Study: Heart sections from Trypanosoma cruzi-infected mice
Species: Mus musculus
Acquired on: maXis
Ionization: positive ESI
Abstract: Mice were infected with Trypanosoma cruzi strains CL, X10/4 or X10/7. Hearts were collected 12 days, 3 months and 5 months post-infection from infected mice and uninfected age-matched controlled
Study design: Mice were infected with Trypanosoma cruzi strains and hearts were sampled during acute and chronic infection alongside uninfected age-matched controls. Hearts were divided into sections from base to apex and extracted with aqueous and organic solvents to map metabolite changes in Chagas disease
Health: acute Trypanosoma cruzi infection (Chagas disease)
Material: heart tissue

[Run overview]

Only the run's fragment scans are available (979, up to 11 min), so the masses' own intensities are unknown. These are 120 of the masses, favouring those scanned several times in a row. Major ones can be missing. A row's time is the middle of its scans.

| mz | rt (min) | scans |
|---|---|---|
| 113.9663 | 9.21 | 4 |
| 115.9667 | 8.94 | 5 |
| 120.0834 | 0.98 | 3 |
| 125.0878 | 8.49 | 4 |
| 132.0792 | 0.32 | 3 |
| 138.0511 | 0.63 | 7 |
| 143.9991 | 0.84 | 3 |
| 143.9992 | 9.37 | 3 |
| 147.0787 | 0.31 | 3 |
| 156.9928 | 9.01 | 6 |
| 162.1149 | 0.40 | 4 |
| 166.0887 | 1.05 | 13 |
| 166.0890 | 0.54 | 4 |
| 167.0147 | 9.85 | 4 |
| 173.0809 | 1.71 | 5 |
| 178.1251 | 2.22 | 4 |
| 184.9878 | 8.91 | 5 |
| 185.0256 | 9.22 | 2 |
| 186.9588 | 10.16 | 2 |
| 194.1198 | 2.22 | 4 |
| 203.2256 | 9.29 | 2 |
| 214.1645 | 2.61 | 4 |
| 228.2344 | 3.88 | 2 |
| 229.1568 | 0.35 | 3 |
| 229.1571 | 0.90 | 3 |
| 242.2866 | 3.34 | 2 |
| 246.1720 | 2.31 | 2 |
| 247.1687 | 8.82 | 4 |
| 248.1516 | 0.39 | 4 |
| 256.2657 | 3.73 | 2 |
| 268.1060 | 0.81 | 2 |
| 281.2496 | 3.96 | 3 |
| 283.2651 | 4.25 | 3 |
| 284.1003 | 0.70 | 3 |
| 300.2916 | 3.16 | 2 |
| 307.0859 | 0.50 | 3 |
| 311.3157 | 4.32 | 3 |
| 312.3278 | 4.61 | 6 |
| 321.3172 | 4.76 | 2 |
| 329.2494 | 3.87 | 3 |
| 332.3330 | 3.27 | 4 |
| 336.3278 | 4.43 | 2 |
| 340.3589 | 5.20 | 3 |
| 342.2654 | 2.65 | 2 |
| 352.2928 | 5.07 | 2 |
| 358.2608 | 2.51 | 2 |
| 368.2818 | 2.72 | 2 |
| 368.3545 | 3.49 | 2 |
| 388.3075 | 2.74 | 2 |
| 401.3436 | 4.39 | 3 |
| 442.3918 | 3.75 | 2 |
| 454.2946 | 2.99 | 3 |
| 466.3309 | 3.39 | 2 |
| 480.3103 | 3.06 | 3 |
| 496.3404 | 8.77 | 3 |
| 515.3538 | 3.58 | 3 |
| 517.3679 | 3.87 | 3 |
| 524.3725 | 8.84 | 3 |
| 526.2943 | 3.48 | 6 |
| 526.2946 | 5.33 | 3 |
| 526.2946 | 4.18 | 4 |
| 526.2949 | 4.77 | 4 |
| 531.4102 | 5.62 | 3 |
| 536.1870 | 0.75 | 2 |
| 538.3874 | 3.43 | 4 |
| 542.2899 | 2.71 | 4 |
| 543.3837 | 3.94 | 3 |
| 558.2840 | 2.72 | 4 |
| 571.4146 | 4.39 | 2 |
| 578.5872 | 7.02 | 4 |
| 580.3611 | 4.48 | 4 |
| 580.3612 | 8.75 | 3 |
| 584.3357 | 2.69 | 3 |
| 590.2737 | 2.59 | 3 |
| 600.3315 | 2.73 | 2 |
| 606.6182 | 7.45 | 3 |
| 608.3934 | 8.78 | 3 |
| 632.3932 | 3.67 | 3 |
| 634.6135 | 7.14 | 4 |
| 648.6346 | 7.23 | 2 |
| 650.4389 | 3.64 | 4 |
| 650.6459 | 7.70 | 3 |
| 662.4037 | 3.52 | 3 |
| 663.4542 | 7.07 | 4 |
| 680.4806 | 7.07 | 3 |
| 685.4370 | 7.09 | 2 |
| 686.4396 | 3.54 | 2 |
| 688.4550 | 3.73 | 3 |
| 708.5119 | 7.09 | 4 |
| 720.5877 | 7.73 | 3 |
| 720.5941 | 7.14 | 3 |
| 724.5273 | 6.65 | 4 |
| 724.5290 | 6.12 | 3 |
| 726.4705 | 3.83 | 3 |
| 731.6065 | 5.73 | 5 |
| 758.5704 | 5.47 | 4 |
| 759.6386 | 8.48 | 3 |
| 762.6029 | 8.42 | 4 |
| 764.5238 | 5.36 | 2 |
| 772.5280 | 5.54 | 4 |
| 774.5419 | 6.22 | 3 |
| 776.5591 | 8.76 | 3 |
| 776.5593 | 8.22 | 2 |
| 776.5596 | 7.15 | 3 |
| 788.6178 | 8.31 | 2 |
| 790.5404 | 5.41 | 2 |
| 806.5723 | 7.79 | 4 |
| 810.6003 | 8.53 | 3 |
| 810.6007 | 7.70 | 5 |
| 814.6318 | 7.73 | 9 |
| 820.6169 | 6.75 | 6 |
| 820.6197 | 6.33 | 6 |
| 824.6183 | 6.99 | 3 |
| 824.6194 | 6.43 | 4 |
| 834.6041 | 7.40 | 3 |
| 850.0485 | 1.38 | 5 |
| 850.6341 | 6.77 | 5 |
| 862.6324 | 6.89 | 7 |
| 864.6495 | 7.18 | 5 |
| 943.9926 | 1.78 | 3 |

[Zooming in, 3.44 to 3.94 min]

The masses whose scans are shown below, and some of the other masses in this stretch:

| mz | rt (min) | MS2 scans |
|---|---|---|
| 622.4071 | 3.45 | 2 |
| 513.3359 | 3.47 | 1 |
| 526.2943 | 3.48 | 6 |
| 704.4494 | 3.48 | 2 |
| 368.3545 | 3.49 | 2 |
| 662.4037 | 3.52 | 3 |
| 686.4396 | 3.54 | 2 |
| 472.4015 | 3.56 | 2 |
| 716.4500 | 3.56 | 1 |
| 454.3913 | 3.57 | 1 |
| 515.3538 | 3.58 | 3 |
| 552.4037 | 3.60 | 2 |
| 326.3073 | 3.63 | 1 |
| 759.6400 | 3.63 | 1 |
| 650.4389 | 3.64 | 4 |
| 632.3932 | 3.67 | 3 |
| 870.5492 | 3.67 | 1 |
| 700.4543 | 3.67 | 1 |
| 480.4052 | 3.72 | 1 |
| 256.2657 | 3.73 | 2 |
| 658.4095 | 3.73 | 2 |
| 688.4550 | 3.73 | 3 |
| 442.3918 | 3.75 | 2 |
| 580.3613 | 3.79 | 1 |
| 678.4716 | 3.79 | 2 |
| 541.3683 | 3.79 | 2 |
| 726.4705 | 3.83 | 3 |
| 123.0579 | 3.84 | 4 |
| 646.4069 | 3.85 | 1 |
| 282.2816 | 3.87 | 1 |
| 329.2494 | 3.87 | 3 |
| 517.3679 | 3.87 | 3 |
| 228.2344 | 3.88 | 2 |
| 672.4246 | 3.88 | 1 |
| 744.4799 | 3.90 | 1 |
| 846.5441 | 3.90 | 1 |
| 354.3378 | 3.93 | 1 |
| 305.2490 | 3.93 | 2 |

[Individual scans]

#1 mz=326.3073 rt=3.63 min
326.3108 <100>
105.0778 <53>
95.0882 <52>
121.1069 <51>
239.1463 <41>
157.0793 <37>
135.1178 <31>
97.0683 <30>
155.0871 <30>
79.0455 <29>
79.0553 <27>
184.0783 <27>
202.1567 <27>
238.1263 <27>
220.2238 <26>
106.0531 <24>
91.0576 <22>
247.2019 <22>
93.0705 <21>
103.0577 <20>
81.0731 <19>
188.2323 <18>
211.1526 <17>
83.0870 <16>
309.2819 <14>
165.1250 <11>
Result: Tentative composition C20H40NO2+.

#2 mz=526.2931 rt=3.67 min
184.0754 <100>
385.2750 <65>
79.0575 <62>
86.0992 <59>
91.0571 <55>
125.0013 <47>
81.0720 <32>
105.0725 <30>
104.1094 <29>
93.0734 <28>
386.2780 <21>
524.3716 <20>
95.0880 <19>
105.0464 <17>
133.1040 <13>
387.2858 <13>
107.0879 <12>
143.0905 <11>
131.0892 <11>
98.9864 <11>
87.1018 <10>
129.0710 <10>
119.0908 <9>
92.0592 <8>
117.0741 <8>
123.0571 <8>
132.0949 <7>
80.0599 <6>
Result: Ion formula C27H45NO7P+; adduct and structure open. This scan alone may not settle the call. Some main peaks are unassigned, so the spectrum may be mixed.

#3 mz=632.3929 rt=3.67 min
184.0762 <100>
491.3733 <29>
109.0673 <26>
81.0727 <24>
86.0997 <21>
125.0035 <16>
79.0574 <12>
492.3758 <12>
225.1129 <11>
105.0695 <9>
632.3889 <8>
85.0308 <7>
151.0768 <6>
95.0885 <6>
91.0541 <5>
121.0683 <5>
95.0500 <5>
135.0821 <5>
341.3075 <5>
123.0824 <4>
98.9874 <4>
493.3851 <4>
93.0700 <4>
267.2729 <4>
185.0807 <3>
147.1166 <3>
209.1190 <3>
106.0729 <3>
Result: Tentative composition C32H59NO9P+. Estimated probability 0.76. Class: Glycerophospholipids.
Peak assignments: 91.0541 C7H7+; 95.0500 C6H7O+; 105.0695 C8H9+; 135.0821 C9H11O+; 151.0768 C9H11O2+; 225.1129 C12H17O4+; 341.3075 C21H41O3+; 491.3733 C30H51O5+; 632.3889 C32H59NO9P+ precursor

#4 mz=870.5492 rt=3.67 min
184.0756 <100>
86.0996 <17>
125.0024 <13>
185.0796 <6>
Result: Tentative composition C46H81NO12P+. Estimated probability 0.76. Class: Glycerophospholipids.
Candidates, with the chance of each: CCCCCC(O)C=CC1C(=O)CC(O)C1CCCCCCC(=O)OC(COC(=O)CCCCCCCCc1oc(CCC)c(C)c1C)COP(=O)(O)OCC[N+](C)(C)C as [M+H]+: 15%; CCCCCC(O)C=CC1C(=O)CC(O)C1CCCCCCC(=O)OCC(COP(=O)(O)OCC[N+](C)(C)C)OC(=O)CCCCCCCCc1oc(CCC)c(C)c1C as [M+H]+: 8%; CCC=CCC(C=CC1C2CC(OO2)C1CC=CCCCC(=O)OC(COC(=O)CCCCCCCC=CCCCCCCCC)COP(=O)([O-])OCC[N+](C)(C)C)OO as [M+H]+: 3%; not listed: 74%

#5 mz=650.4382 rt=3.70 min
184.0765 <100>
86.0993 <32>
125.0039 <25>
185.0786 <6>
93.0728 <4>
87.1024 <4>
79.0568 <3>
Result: Tentatively the lipid PC 25:1;O (C33H65NO9P, [M]+). Estimated probability 0.68.

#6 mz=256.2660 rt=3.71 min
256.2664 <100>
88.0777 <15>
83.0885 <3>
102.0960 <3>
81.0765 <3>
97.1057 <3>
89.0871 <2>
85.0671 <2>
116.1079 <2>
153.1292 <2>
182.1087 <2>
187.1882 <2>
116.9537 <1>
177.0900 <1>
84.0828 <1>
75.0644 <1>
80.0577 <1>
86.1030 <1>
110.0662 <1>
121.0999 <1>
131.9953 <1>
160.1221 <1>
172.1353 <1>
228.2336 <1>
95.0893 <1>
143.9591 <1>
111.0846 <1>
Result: Tentative composition C16H34NO+. May be an in-source fragment.

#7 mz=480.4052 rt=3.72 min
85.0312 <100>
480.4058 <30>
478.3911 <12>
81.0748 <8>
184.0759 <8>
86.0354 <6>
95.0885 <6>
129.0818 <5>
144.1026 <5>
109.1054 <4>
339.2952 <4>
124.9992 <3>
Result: Ion formula C29H54NO4+; adduct and structure open. Some main peaks are unassigned, so the spectrum may be mixed.

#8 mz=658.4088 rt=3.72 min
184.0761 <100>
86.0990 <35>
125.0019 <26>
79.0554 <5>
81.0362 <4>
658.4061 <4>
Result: Tentative composition C32H62NNaO9P+. This ion alone may not settle the call. Estimated probability 0.70.
Peak assignments: 79.0554 C6H7+; 658.4061 C32H62NNaO9P+ precursor

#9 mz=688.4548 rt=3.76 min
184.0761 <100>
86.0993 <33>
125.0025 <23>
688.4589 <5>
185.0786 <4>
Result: Tentative composition C36H67NO9P+. Estimated probability 0.88. Class: Glycerophospholipids.

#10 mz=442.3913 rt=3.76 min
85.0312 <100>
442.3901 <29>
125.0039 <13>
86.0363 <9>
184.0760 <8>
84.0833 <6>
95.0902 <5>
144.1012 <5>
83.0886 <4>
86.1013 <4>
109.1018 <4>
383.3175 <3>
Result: Tentative composition C26H52NO4+. This scan alone may not settle the call. Some main peaks are unassigned, so the spectrum may be mixed.

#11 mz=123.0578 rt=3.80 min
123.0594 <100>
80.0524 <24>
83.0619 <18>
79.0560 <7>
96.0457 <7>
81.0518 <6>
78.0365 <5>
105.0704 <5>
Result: Neutral losses: HCN to 96.0457, HNCO to 80.0524, CH3NO to 78.0365. By mass alone: 83.0619 C4H7N2+, 79.0560 C6H7+. No confident formula. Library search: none.

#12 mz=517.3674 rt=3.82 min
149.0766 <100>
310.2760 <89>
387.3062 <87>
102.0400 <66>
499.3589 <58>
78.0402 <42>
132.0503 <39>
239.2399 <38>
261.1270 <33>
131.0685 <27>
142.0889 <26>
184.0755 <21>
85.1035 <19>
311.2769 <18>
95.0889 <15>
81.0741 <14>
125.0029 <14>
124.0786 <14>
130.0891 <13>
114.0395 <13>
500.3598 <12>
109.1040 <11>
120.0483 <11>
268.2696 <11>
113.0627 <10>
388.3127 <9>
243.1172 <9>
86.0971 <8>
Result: Ion formula C27H53N2O5S+; adduct and structure open. This scan alone may not settle the call. Some main peaks are unassigned, so the spectrum may be mixed.

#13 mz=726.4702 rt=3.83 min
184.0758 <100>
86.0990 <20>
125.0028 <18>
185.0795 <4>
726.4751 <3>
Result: Tentative composition C39H69NO9P+. This ion alone may not settle the call. Estimated probability 0.74.

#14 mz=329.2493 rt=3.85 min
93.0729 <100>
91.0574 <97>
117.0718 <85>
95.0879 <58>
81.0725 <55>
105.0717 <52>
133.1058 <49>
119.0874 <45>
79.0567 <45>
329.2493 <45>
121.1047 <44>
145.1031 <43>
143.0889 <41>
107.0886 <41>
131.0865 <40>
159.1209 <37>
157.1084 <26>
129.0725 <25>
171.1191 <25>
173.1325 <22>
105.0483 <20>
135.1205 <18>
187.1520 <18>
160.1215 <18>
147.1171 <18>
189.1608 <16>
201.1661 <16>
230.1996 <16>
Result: Ion formula C22H33O2+; adduct and structure open. Some main peaks are unassigned, so the spectrum may be mixed.

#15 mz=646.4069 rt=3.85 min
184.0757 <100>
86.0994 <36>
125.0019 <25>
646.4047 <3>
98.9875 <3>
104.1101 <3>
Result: Tentative composition C33H61NO9P+.

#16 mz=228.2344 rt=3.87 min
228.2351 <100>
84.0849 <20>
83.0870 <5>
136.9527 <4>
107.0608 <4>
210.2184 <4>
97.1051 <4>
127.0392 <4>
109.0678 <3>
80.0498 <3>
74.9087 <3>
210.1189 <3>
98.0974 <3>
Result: Tentative composition C14H30NO+. This scan alone may not settle the call.

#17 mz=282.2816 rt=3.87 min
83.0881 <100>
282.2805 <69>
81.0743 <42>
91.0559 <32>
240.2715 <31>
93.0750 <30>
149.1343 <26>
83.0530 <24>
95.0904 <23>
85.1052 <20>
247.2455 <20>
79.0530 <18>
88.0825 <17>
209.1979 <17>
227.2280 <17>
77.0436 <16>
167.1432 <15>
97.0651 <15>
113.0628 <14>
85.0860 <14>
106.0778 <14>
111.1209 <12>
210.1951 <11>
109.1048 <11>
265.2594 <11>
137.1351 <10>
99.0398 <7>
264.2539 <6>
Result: Tentative composition C18H36NO+. Some main peaks are unassigned, so the spectrum may be mixed.

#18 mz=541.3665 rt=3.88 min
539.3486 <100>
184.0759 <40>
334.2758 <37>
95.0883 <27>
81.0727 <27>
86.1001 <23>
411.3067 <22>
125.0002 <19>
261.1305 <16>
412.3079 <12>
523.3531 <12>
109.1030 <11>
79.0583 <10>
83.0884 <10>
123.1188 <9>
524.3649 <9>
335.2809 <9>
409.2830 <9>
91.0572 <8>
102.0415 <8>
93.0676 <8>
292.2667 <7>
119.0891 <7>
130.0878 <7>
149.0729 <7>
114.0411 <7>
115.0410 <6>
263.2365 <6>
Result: Neutral losses: H2O to 523.3531. By mass alone: 123.1188 C9H15+, 109.1030 C8H13+. Tentative formulas, best first: C29H53N2O5S+ 0.24; C32H49N2O5+ 0.19. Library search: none.

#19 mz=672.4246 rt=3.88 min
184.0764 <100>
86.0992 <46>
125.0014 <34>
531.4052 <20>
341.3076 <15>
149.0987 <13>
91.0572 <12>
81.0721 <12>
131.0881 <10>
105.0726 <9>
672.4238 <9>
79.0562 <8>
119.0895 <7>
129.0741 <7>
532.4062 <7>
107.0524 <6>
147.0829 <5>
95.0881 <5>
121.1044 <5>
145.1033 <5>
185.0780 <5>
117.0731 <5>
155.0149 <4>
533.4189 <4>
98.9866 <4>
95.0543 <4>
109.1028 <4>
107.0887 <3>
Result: Tentative composition C35H63NO9P+. Estimated probability 0.76. Class: Glycerophospholipids.
Peak assignments: 79.0562 C6H7+; 341.3076 C21H41O3+; 531.4052 C33H55O5+; 672.4238 C35H63NO9P+ precursor

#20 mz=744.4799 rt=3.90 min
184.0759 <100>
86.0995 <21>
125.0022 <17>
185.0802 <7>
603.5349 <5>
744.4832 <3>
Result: Probably PS 33:3, C39H70NO10P, as [M+H]+. Estimated probability 0.90.

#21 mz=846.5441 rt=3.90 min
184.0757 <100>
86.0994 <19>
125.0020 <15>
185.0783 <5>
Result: Tentatively the lipid PC 36:4;O4 (C44H80NO12P, [M+H]+). Estimated probability 0.51.

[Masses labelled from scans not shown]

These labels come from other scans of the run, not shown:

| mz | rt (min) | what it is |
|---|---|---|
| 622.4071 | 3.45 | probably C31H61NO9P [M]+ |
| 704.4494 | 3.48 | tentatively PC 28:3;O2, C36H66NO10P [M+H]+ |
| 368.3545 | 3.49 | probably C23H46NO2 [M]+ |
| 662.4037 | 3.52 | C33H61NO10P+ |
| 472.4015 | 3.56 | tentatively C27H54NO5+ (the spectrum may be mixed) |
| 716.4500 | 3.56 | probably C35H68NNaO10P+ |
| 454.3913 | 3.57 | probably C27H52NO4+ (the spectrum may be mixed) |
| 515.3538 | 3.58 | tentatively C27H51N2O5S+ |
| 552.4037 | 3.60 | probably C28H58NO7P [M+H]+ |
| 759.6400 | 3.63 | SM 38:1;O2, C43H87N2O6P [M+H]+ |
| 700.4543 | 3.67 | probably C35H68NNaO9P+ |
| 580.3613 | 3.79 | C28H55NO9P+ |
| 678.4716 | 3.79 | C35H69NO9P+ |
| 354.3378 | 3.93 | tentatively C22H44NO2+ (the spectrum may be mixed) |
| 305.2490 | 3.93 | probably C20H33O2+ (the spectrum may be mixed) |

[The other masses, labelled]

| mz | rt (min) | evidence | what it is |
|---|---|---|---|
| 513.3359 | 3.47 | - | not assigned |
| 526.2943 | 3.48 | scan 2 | probably C27H45NO7P+ (the spectrum may be mixed) |
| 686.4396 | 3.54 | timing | probably [M+H-H2O]+ of the molecule that gives 704.4494 (tentatively PC 28:3;O2) |
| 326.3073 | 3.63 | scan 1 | tentatively C20H40NO2+ |
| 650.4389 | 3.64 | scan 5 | tentatively PC 25:1;O, C33H65NO9P [M]+ |
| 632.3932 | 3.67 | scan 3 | tentatively C32H59NO9P+ |
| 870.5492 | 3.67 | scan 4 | tentatively C46H81NO12P+ |
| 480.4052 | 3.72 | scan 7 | probably C29H54NO4+ (the spectrum may be mixed) |
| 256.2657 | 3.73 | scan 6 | tentatively C16H34NO+ |
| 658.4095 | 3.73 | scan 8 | tentatively C32H62NNaO9P+ |
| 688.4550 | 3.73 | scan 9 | tentatively C36H67NO9P+ |
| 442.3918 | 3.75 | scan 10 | tentatively C26H52NO4+ (the spectrum may be mixed) |
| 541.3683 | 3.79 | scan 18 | not assigned |
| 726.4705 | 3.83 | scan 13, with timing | probably [M+H-H2O]+ of the molecule that gives 744.4799 (likely PS 33:3) |
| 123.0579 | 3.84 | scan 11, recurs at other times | not assigned (perhaps background, or a peak's tail) |
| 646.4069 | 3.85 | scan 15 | tentatively C33H61NO9P+ |
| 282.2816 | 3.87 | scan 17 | tentatively C18H36NO+ (the spectrum may be mixed) |
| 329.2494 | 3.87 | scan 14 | probably C22H33O2+ (the spectrum may be mixed) |
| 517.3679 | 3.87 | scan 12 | probably C27H53N2O5S+ (the spectrum may be mixed) |
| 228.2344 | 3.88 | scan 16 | tentatively C14H30NO+ |
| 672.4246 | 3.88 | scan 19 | tentatively C35H63NO9P+ |
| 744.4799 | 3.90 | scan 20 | likely PS 33:3, C39H70NO10P [M+H]+ |
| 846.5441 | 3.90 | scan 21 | tentatively PC 36:4;O4, C44H80NO12P [M+H]+ |

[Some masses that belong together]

- At 3.48 min, 2 masses probably come from one molecule, tentatively PC 28:3;O2 (C36H66NO10P): 704.4494 [M+H]+ and 686.4396 [M+H-H2O]+.
- At 3.90 min, 2 masses probably come from one molecule, likely PS 33:3 (C39H70NO10P): 744.4799 [M+H]+ and 726.4705 [M+H-H2O]+.